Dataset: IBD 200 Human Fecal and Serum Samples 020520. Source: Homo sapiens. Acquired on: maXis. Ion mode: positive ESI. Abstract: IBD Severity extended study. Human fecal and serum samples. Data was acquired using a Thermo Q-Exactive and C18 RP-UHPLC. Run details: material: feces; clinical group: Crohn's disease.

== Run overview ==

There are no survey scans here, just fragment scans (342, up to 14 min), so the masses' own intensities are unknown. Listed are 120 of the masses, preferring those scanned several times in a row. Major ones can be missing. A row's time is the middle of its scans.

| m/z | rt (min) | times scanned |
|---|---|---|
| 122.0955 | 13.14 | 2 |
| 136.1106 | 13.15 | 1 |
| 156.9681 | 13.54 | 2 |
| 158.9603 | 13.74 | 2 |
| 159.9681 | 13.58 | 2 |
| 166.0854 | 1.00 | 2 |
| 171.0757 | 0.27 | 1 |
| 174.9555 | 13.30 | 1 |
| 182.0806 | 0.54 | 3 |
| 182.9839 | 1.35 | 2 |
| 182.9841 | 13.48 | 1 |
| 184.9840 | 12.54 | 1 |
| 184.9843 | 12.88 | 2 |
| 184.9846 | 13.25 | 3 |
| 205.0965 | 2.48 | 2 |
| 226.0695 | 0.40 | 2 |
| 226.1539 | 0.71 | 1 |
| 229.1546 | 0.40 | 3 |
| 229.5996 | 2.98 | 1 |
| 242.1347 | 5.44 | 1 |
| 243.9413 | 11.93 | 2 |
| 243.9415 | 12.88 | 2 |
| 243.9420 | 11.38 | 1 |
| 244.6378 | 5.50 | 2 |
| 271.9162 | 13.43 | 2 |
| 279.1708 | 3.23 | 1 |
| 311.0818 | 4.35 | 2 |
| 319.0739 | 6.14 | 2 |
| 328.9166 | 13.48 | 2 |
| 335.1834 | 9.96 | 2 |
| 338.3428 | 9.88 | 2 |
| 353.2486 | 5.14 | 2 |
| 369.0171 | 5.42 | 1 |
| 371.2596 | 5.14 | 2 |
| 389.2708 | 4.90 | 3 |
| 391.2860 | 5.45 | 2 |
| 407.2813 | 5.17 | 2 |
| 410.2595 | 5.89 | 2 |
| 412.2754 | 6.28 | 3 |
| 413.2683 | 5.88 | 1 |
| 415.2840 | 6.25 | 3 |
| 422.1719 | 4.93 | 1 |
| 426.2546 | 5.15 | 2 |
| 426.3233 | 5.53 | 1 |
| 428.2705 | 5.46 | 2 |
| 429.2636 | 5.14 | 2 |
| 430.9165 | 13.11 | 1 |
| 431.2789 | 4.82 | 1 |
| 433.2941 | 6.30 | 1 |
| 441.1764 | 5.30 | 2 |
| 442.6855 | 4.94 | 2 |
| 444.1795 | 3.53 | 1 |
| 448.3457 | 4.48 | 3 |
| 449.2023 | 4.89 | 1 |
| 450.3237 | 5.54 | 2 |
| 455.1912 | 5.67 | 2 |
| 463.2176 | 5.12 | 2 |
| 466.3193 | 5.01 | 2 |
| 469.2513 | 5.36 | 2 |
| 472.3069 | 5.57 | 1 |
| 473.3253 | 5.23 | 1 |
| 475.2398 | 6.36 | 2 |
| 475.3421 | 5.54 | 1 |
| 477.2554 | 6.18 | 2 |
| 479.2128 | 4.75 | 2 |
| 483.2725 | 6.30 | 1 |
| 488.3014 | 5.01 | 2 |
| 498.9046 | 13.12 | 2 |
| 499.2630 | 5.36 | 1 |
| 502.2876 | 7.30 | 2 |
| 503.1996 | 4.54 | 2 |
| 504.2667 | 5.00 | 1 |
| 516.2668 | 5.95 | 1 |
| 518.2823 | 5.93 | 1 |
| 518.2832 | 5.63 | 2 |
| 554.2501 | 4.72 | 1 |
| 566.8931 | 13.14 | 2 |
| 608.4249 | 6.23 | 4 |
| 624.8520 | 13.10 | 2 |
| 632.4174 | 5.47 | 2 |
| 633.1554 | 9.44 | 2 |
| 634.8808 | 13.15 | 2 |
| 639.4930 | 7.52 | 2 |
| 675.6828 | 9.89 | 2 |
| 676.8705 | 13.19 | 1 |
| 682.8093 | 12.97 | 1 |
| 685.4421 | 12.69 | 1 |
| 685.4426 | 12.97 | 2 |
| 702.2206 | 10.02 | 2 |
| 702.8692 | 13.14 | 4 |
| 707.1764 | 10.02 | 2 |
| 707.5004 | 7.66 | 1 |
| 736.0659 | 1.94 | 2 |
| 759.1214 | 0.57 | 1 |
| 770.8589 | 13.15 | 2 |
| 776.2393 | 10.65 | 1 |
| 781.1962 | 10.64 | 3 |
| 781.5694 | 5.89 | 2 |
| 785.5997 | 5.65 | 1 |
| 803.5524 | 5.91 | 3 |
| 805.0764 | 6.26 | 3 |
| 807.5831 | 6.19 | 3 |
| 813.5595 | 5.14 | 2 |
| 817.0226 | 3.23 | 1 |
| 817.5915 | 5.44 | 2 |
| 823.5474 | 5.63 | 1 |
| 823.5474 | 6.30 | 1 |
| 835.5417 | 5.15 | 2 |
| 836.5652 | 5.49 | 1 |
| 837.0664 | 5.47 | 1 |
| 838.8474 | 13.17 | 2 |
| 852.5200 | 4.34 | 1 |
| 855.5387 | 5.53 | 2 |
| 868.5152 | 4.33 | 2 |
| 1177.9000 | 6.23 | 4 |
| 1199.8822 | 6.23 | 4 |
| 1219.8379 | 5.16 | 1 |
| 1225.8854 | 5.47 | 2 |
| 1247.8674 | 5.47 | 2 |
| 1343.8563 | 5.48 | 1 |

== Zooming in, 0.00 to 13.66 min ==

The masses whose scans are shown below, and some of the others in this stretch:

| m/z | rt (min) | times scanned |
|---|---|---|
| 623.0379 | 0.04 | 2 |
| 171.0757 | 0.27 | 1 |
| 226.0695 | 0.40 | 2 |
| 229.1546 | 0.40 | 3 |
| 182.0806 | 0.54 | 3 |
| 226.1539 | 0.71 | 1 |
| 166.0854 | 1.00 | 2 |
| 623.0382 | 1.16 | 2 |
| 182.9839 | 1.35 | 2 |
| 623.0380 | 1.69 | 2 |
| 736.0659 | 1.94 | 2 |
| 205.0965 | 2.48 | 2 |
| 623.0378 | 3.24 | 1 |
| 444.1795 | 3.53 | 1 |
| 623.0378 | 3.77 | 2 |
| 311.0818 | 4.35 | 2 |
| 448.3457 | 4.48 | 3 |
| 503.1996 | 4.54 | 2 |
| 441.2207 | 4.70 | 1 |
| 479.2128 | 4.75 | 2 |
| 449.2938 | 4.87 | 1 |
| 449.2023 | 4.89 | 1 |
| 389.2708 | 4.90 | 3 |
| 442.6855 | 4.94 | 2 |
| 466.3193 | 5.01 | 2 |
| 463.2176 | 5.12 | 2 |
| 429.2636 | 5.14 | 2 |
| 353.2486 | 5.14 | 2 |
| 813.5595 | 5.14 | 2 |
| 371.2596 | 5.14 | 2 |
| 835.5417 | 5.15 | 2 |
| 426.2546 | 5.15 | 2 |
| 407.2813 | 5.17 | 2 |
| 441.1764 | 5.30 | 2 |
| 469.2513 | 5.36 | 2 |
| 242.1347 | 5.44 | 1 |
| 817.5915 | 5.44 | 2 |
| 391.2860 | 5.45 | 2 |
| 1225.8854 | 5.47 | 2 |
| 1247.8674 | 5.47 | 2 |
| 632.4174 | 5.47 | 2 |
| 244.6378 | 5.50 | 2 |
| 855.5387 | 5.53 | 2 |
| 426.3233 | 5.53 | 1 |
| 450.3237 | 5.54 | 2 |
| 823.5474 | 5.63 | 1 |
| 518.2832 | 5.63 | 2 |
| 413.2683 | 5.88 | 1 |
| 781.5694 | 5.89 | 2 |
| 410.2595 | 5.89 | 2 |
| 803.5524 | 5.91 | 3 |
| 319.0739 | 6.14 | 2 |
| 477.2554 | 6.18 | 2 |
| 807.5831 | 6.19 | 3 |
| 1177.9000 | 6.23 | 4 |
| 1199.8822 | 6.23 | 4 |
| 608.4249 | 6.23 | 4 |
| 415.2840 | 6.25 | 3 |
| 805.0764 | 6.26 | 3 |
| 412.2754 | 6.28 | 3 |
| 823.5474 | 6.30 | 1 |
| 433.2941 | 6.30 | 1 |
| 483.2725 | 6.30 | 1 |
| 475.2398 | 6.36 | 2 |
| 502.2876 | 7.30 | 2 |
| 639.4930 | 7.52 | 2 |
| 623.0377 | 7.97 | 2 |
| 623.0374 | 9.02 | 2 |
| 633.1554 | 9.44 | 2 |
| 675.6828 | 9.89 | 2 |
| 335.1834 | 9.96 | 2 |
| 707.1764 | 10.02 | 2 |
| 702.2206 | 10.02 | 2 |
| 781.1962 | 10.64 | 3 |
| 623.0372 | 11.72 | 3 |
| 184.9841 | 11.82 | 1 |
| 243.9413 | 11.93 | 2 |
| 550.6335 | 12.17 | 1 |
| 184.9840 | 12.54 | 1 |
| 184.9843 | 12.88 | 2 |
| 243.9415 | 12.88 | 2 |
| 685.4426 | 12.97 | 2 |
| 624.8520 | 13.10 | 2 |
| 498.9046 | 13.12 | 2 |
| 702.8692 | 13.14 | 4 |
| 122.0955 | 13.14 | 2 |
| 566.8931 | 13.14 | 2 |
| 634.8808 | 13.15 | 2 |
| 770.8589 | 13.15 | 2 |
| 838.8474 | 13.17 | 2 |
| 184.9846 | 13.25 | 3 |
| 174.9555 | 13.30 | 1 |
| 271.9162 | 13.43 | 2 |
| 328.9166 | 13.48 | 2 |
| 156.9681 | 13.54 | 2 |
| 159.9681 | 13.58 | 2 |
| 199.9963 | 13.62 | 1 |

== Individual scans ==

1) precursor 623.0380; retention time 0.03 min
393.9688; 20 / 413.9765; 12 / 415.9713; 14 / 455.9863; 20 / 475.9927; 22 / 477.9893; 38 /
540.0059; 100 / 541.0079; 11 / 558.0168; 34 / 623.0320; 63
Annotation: Likely inorganic or metal-containing ion. A better scan would help confirm this.

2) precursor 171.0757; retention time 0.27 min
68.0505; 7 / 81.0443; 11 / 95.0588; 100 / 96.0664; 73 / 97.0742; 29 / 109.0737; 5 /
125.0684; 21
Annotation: [M+H]+ of C7H10N2O3; best candidate, uncertain: 1-methyl-5-imidazolelactic acid, Cn1cncc1CC(O)C(=O)O. Likely class: Azoles.
Possible structures for C7H10N2O3 [M+H]+ (probability):
- 1-methyl-5-imidazolelactic acid, Cn1cncc1CC(O)C(=O)O 63%
- 2-hydroxy-3-(1-methylimidazol-4-yl)propanoic acid, Cn1cnc(CC(O)C(=O)O)c1 7%
- none of these 30%
Annotated peaks:
- 68.0505 = C4H6N+
- 81.0443 = C4H5N2+ loss of C3H6O3
- 95.0588 = C5H7N2+ loss of C2H4O3
- 97.0742 = C5H9N2+ loss of C2H2O3
- 109.0737 = C6H9N2+ loss of CH2O3
- 125.0684 = C6H9N2O+ loss of CH2O2

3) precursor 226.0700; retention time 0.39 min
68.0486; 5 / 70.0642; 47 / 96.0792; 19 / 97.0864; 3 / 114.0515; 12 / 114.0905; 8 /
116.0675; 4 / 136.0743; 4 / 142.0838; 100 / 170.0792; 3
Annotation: Fragments with one fitting formula: 70.0642 C4H8N+. Often a marker: 70.0642 (proline immonium); isomers are possible. Formula candidates: C10H12NO5+ 0.48. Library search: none.

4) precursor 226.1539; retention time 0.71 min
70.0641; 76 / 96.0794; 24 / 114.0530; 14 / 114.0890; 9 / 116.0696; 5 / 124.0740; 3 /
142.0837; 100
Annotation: Tentative composition C11H20N3O2+.
Annotated peaks:
- 70.0641 = C4H8N+
- 96.0794 = C6H10N+
- 114.0530 = C5H8NO2+
- 114.0890 = C6H12NO+
- 116.0696 = C5H10NO2+
- 142.0837 = C7H12NO2+ loss of C4H8N2

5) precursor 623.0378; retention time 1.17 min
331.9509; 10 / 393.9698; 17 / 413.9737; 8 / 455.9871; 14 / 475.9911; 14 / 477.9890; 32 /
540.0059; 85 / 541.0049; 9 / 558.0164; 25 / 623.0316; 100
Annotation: Likely inorganic or metal-containing ion. A better scan would help confirm this.

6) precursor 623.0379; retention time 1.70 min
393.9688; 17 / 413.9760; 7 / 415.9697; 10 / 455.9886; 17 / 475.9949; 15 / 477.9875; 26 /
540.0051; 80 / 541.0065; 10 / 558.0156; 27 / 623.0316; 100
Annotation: Likely inorganic or metal-containing ion. A better scan would help confirm this.

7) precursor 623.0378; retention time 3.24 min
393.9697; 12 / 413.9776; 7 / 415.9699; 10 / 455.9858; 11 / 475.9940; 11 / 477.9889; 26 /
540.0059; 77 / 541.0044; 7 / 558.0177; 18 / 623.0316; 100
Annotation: Likely inorganic or metal-containing ion. A better scan would help confirm this.

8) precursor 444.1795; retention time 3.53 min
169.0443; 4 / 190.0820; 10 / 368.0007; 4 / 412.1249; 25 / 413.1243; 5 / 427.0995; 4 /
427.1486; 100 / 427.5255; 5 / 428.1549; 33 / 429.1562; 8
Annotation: Neutral losses: NH3 to 427.1486. Formula candidates: C22H26N3O7+ 0.10. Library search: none.

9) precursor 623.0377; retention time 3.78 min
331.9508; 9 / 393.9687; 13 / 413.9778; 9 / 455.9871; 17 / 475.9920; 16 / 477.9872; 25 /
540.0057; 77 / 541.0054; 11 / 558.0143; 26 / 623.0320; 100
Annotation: Likely inorganic or metal-containing ion. A better scan would help confirm this.

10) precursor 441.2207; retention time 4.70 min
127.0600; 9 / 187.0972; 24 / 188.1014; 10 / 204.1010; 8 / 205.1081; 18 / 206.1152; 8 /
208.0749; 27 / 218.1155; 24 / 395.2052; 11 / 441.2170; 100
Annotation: Ion C28H29N2O3+, likely [M+H]+ of C28H28N2O3; structure open.
Annotated peaks:
- 204.1010 = C12H14NO2+
- 206.1152 = C12H16NO2+
- 208.0749 = C14H10NO+
- 218.1155 = C13H16NO2+
- 395.2052 = C27H27N2O+ loss of CH2O2
- 441.2170 = C28H29N2O3+ (precursor)

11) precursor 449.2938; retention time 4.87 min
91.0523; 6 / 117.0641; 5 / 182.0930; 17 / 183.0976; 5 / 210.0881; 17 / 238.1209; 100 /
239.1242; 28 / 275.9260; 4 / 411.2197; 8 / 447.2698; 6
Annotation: Formula candidates: C27H37N4O2+ 0.18. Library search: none.

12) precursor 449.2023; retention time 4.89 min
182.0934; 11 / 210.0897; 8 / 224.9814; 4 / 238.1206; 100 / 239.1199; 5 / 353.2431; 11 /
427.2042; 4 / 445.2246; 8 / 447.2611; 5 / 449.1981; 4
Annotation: Likely NC(=O)C(CCN1CCC(O)(c2ccc(Cl)cc2)CC1)(c1ccccc1)c1ccccc1 (C27H29ClN2O2, [M+H]+). Likely class: Benzene and substituted derivatives.
Possible structures for C27H29ClN2O2 [M+H]+ (probability):
- NC(=O)C(CCN1CCC(O)(c2ccc(Cl)cc2)CC1)(c1ccccc1)c1ccccc1 77%
- none of these 23%
Annotated peaks:
- 210.0897 = C14H12NO+ from *C(C(N)=O)(c1ccccc1)c1ccccc1
- 238.1206 = C16H16NO+ from *CCC(C(N)=O)(c1ccccc1)c1ccccc1
- 449.1981 = C27H30ClN2O2+ (precursor)

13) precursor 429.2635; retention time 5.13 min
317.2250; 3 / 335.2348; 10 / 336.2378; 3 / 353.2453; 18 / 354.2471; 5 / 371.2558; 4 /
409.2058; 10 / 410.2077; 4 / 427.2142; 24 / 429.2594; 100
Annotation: Ion formula C24H38NaO5+; adduct and structure open.

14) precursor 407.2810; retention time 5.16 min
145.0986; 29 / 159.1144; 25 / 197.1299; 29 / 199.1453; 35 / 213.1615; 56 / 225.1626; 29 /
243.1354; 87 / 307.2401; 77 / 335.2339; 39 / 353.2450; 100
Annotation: Level 2: 3-alpha-7-beta-12-keto | C24H38O5 | [M+H]+ | CC(CCC(=O)O)C1CCC2C3C(O)CC4CC(O)CCC4(C)C3CC(=O)C12C. (Steroids and steroid derivatives).
Annotated peaks:
- 145.0986 = C11H13+
- 159.1144 = C12H15+
- 197.1299 = C15H17+
- 199.1453 = C15H19+
- 213.1615 = C16H21+
- 307.2401 = C23H31+
- 335.2339 = C24H31O+
- 353.2450 = C24H33O2+ loss of 3 H2O

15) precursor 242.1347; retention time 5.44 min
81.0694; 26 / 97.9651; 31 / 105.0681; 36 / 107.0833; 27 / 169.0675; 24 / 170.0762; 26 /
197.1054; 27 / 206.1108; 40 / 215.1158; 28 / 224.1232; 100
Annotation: Neutral losses: 2 H2O to 206.1108. Formula: undetermined. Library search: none.

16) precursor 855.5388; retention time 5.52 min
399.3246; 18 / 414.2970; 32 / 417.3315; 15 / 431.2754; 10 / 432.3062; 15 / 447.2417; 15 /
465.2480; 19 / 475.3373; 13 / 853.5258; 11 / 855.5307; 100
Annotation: Tentative composition C48H80KO10+. This ion alone may not settle the call.
Annotated peaks:
- 399.3246 = C27H43O2+
- 417.3315 = C27H45O3+
- 475.3373 = C29H47O5+

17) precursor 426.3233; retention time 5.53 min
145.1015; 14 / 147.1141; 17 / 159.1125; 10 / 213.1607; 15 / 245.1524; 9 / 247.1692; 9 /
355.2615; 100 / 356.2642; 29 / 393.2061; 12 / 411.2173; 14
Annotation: Tentative: cholic acid (C24H40O5, [M+NH4]+), C(CC(=O)O)C(C)C1CCC2C3C(O)CC4CC(O)CCC4(C)C3CC(O)C12C, or a close isomer. Compound class: Steroids and steroid derivatives.
Annotated peaks:
- 147.1141 = C11H15+
- 213.1607 = C16H21+
- 355.2615 = C24H35O2+

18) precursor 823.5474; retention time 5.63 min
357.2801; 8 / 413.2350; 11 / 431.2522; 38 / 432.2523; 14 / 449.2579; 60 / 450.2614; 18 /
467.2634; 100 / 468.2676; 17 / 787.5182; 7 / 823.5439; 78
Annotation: Tentative composition C48H80KO8+. This ion alone may not settle the call.
Annotated peaks:
- 467.2634 = C25H39O8+
- 787.5182 = C48H76KO6+ loss of 2 H2O
- 823.5439 = C48H80KO8+ (precursor)

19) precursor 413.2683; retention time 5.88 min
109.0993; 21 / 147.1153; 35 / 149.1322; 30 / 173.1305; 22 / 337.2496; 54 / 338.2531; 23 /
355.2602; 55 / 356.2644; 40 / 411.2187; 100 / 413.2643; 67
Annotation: Ion formula C24H38NaO4+; adduct and structure open. Likely class: Steroids and steroid derivatives.
Annotated peaks:
- 147.1153 = C11H15+
- 149.1322 = C11H17+
- 173.1305 = C13H17+
- 413.2643 = C24H38NaO4+ (precursor)

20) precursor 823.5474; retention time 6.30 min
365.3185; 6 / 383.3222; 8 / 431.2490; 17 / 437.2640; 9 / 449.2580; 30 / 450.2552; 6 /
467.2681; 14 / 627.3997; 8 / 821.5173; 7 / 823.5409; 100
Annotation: Tentative composition C48H80KO8+. This ion alone may not settle the call.
Annotated peaks:
- 365.3185 = C27H41+
- 383.3222 = C27H43O+
- 627.3997 = C36H60KO6+
- 823.5409 = C48H80KO8+ (precursor)

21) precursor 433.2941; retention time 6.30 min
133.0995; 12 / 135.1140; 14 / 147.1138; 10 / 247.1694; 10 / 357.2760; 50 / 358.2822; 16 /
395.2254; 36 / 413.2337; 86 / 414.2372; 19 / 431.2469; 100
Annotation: Ion formula C24H42NaO5+; adduct and structure open. This ion alone may not settle the call. Some main peaks are unassigned, so the spectrum may be mixed.

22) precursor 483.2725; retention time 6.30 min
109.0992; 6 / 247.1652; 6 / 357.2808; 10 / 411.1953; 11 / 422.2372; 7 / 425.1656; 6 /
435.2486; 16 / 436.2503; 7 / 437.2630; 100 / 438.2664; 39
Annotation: Neutral losses: CH2O2 to 437.2630. Formula candidates: C24H39N2O8+ 0.44. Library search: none.

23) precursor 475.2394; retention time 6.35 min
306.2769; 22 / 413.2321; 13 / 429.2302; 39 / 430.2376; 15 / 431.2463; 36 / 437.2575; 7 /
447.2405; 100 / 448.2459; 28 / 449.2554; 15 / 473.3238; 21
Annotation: Neutral losses: CO to 447.2405, CO2 to 431.2463, CH2O2 to 429.2302. Formula candidates: C24H35N4O4S+ 0.10. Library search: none.

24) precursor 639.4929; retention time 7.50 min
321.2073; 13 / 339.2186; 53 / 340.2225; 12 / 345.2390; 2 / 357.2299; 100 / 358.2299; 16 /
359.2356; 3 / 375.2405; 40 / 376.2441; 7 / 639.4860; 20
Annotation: Tentative composition C36H67N2O7+. This spectrum alone may not be enough to confirm it.
Possible structures for C36H66N2O7 [M+H]+ (probability):
- CC(C)CCCCCCCC=CCCC(=O)OC(CCCCCCCCCCC(C)C)CC(=O)NCC(=O)NC(CO)C(=O)O 16%
- CCCCCC=CCCCCCCCC(=O)OC(CCCCCCCC)CCCCCCC(=O)NCC(=O)NC(CO)C(=O)O 6%
- none of these 78%
Annotated peaks:
- 375.2405 = C18H35N2O6+
- 639.4860 = C36H67N2O7+ (precursor)

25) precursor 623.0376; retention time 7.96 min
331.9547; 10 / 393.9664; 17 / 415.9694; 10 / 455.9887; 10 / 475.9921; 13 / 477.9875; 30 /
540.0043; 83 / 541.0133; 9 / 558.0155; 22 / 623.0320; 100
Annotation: Likely inorganic or metal-containing ion. A better scan would help confirm this.

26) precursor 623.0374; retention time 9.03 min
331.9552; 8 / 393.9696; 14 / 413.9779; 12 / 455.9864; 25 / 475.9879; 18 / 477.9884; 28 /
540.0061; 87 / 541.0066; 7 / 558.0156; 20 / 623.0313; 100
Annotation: Likely inorganic or metal-containing ion. A better scan would help confirm this.

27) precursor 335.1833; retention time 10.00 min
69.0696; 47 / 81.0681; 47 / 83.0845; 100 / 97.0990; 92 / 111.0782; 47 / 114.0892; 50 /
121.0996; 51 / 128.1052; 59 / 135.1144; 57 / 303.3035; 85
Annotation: Fragments with one fitting formula: 97.0990 C7H13+, 83.0845 C6H11+, 69.0696 C5H9+. Formula: undetermined. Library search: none.

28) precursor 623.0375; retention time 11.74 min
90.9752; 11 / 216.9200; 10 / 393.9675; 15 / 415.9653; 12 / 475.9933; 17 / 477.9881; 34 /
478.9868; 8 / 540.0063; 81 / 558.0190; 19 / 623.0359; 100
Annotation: Likely inorganic or metal-containing ion. A better scan would help confirm this.

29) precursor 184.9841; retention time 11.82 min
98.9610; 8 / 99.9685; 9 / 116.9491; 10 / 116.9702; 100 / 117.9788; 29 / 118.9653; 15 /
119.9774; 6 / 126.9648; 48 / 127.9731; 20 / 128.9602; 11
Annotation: Likely inorganic or metal-containing ion.

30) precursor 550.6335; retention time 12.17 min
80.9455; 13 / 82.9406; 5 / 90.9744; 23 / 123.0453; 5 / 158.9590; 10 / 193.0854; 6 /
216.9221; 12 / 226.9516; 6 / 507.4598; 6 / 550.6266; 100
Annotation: Likely inorganic or metal-containing ion.

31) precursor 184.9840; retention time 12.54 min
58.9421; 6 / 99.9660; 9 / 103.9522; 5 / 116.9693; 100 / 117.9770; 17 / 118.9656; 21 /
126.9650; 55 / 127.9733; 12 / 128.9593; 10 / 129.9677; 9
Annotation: Likely inorganic or metal-containing ion.

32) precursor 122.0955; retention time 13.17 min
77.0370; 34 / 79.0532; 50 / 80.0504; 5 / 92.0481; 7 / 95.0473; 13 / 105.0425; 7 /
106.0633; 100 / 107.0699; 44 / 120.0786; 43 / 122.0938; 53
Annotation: Ion C8H12N+, likely [M+H]+ of C8H11N; structure open.
Possible structures for C8H11N [M+H]+ (probability):
- 2,4,6-Trimethylpyridine, Cc1cc(C)nc(C)c1 21%
- 3,5-Xylidine, Cc1cc(C)cc(N)c1 4%
- 2,3-Xylidine, Cc1cccc(N)c1C 3%
- 2,4-Dimethylaniline, Cc1ccc(N)c(C)c1 3%
- none of these 69%
Annotated peaks:
- 77.0370 = C6H5+ loss of C2H7N
- 79.0532 = C6H7+ loss of C2H5N
- 80.0504 = C5H6N+ loss of C3H6
- 92.0481 = C6H6N+ loss of C2H6
- 106.0633 = C7H8N+ loss of CH4
- 122.0938 = C8H12N+ (precursor)

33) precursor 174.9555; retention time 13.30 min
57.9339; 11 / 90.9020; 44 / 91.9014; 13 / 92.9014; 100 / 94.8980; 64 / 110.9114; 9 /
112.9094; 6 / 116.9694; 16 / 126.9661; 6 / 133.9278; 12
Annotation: Likely inorganic or metal-containing ion.

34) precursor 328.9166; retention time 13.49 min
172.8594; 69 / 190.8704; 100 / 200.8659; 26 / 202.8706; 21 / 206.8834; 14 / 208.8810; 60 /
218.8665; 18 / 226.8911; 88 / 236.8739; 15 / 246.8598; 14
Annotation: Likely inorganic or metal-containing ion.

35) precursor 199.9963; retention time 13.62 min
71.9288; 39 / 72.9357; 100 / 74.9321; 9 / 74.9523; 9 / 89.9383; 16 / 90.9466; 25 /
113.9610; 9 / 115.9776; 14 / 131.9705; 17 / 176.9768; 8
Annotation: Likely inorganic or metal-containing ion.

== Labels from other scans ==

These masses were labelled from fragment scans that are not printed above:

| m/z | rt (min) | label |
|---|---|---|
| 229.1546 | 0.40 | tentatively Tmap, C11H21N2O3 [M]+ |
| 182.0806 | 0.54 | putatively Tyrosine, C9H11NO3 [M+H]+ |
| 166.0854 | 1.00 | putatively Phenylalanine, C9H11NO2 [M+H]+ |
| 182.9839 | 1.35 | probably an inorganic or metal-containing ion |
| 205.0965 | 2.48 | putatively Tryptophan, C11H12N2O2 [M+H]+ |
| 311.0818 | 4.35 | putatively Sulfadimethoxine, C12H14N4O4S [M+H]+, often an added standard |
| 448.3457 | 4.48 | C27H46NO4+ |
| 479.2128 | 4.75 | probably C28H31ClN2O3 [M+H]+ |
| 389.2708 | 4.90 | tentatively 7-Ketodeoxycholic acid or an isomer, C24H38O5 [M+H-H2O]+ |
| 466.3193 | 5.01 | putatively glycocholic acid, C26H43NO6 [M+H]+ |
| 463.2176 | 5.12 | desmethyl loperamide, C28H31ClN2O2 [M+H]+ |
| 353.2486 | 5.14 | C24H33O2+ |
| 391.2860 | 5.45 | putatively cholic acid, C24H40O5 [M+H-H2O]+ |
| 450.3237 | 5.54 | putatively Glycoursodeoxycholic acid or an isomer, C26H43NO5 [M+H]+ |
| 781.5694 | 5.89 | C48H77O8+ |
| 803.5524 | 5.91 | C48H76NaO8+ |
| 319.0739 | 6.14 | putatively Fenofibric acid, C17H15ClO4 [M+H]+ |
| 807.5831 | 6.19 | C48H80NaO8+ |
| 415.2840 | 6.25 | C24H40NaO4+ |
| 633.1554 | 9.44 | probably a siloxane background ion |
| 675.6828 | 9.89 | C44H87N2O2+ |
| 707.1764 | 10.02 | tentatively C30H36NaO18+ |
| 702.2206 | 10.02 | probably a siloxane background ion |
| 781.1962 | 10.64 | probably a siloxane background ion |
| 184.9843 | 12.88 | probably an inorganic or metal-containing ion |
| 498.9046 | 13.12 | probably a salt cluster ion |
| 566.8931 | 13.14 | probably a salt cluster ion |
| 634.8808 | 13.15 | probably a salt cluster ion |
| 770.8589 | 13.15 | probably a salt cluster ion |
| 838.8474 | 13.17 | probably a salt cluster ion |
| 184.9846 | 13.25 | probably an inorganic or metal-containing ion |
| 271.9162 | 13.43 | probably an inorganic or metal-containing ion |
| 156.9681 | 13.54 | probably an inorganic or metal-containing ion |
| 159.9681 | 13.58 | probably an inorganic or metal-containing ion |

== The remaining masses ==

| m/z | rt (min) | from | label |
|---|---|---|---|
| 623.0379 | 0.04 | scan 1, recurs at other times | probably an inorganic or metal-containing ion (perhaps background, or a peak's tail) |
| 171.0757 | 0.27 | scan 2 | tentatively 1-methyl-5-imidazolelactic acid, C7H10N2O3 [M+H]+ |
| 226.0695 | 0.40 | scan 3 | not assigned |
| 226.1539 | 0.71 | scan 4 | tentatively C11H20N3O2+ |
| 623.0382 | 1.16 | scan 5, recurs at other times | probably an inorganic or metal-containing ion (perhaps background, or a peak's tail) |
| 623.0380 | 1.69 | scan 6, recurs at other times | probably an inorganic or metal-containing ion (perhaps background, or a peak's tail) |
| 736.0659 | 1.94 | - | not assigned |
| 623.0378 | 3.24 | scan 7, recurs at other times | probably an inorganic or metal-containing ion (perhaps background, or a peak's tail) |
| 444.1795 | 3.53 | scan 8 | not assigned |
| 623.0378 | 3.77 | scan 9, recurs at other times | probably an inorganic or metal-containing ion (perhaps background, or a peak's tail) |
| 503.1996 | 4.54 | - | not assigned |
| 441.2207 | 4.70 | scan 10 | probably C28H28N2O3 [M+H]+ |
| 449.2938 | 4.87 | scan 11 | not assigned |
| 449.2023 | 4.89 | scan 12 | likely NC(=O)C(CCN1CCC(O)(c2ccc(Cl)cc2)CC1)(c1ccccc1)c1ccccc1, C27H29ClN2O2 [M+H]+ |
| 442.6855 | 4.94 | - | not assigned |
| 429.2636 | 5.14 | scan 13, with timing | probably [M+Na]+ of the molecule that gives 407.2813 (putatively 3-alpha-7-beta-12-keto) |
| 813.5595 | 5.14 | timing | probably [2M+H]+ of the molecule that gives 407.2813 (putatively 3-alpha-7-beta-12-keto) |
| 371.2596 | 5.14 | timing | probably [M+H-2H2O]+ of the molecule that gives 407.2813 (putatively 3-alpha-7-beta-12-keto) |
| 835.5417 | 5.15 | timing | probably [2M+Na]+ of the molecule that gives 407.2813 (putatively 3-alpha-7-beta-12-keto) |
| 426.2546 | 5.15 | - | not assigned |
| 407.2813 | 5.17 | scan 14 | putatively 3-alpha-7-beta-12-keto, C24H38O5 [M+H]+ |
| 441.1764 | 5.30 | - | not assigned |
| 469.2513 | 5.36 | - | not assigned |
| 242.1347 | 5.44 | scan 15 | not assigned |
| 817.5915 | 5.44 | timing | probably [2M+H]+ of the molecule that gives 391.2860 (putatively cholic acid) |
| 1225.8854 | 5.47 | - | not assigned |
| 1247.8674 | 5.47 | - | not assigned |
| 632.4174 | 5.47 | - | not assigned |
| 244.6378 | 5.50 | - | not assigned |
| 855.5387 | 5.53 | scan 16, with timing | probably [2M+K]+ of the molecule that gives 391.2860 (putatively cholic acid) |
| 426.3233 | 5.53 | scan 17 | tentatively cholic acid or an isomer, C24H40O5 [M+NH4]+ |
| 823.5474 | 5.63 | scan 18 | tentatively C48H80KO8+ |
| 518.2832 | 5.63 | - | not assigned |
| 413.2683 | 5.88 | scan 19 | C24H38NaO4+ |
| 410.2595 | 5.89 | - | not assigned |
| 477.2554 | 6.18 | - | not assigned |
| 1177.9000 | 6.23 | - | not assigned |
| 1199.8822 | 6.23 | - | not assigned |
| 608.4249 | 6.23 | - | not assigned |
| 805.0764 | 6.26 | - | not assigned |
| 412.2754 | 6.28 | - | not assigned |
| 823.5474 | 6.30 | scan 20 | tentatively C48H80KO8+ |
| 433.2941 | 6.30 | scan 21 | probably C24H42NaO5+ (the spectrum may be mixed) |
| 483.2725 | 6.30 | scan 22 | not assigned |
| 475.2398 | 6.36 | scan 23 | not assigned |
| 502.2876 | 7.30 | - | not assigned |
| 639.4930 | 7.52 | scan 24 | tentatively C36H67N2O7+ |
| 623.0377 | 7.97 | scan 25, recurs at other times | probably an inorganic or metal-containing ion (perhaps background, or a peak's tail) |
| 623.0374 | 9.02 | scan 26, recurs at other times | probably an inorganic or metal-containing ion (perhaps background, or a peak's tail) |
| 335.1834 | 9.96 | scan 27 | not assigned |
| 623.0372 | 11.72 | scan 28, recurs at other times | probably an inorganic or metal-containing ion (perhaps background, or a peak's tail) |
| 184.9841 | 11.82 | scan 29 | probably an inorganic or metal-containing ion |
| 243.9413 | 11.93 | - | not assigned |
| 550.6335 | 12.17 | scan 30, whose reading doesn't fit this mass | not assigned |
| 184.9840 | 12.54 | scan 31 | probably an inorganic or metal-containing ion |
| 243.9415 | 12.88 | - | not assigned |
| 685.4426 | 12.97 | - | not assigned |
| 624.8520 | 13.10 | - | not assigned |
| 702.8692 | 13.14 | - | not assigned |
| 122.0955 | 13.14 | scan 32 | probably C8H11N [M+H]+ |
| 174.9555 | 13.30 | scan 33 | probably an inorganic or metal-containing ion |
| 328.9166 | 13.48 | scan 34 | probably an inorganic or metal-containing ion |
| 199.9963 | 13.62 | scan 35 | probably an inorganic or metal-containing ion |

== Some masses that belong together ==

- At 5.17 min, 5 masses probably come from one molecule, putatively 3-alpha-7-beta-12-keto (C24H38O5): 407.2813 [M+H]+, 429.2636 [M+Na]+, 371.2596 [M+H-2H2O]+, 813.5595 [2M+H]+ and 835.5417 [2M+Na]+.
- At 5.45 min, 3 masses probably come from one molecule, putatively cholic acid (C24H40O5): 391.2860 [M+H-H2O]+, 817.5915 [2M+H]+ and 855.5387 [2M+K]+.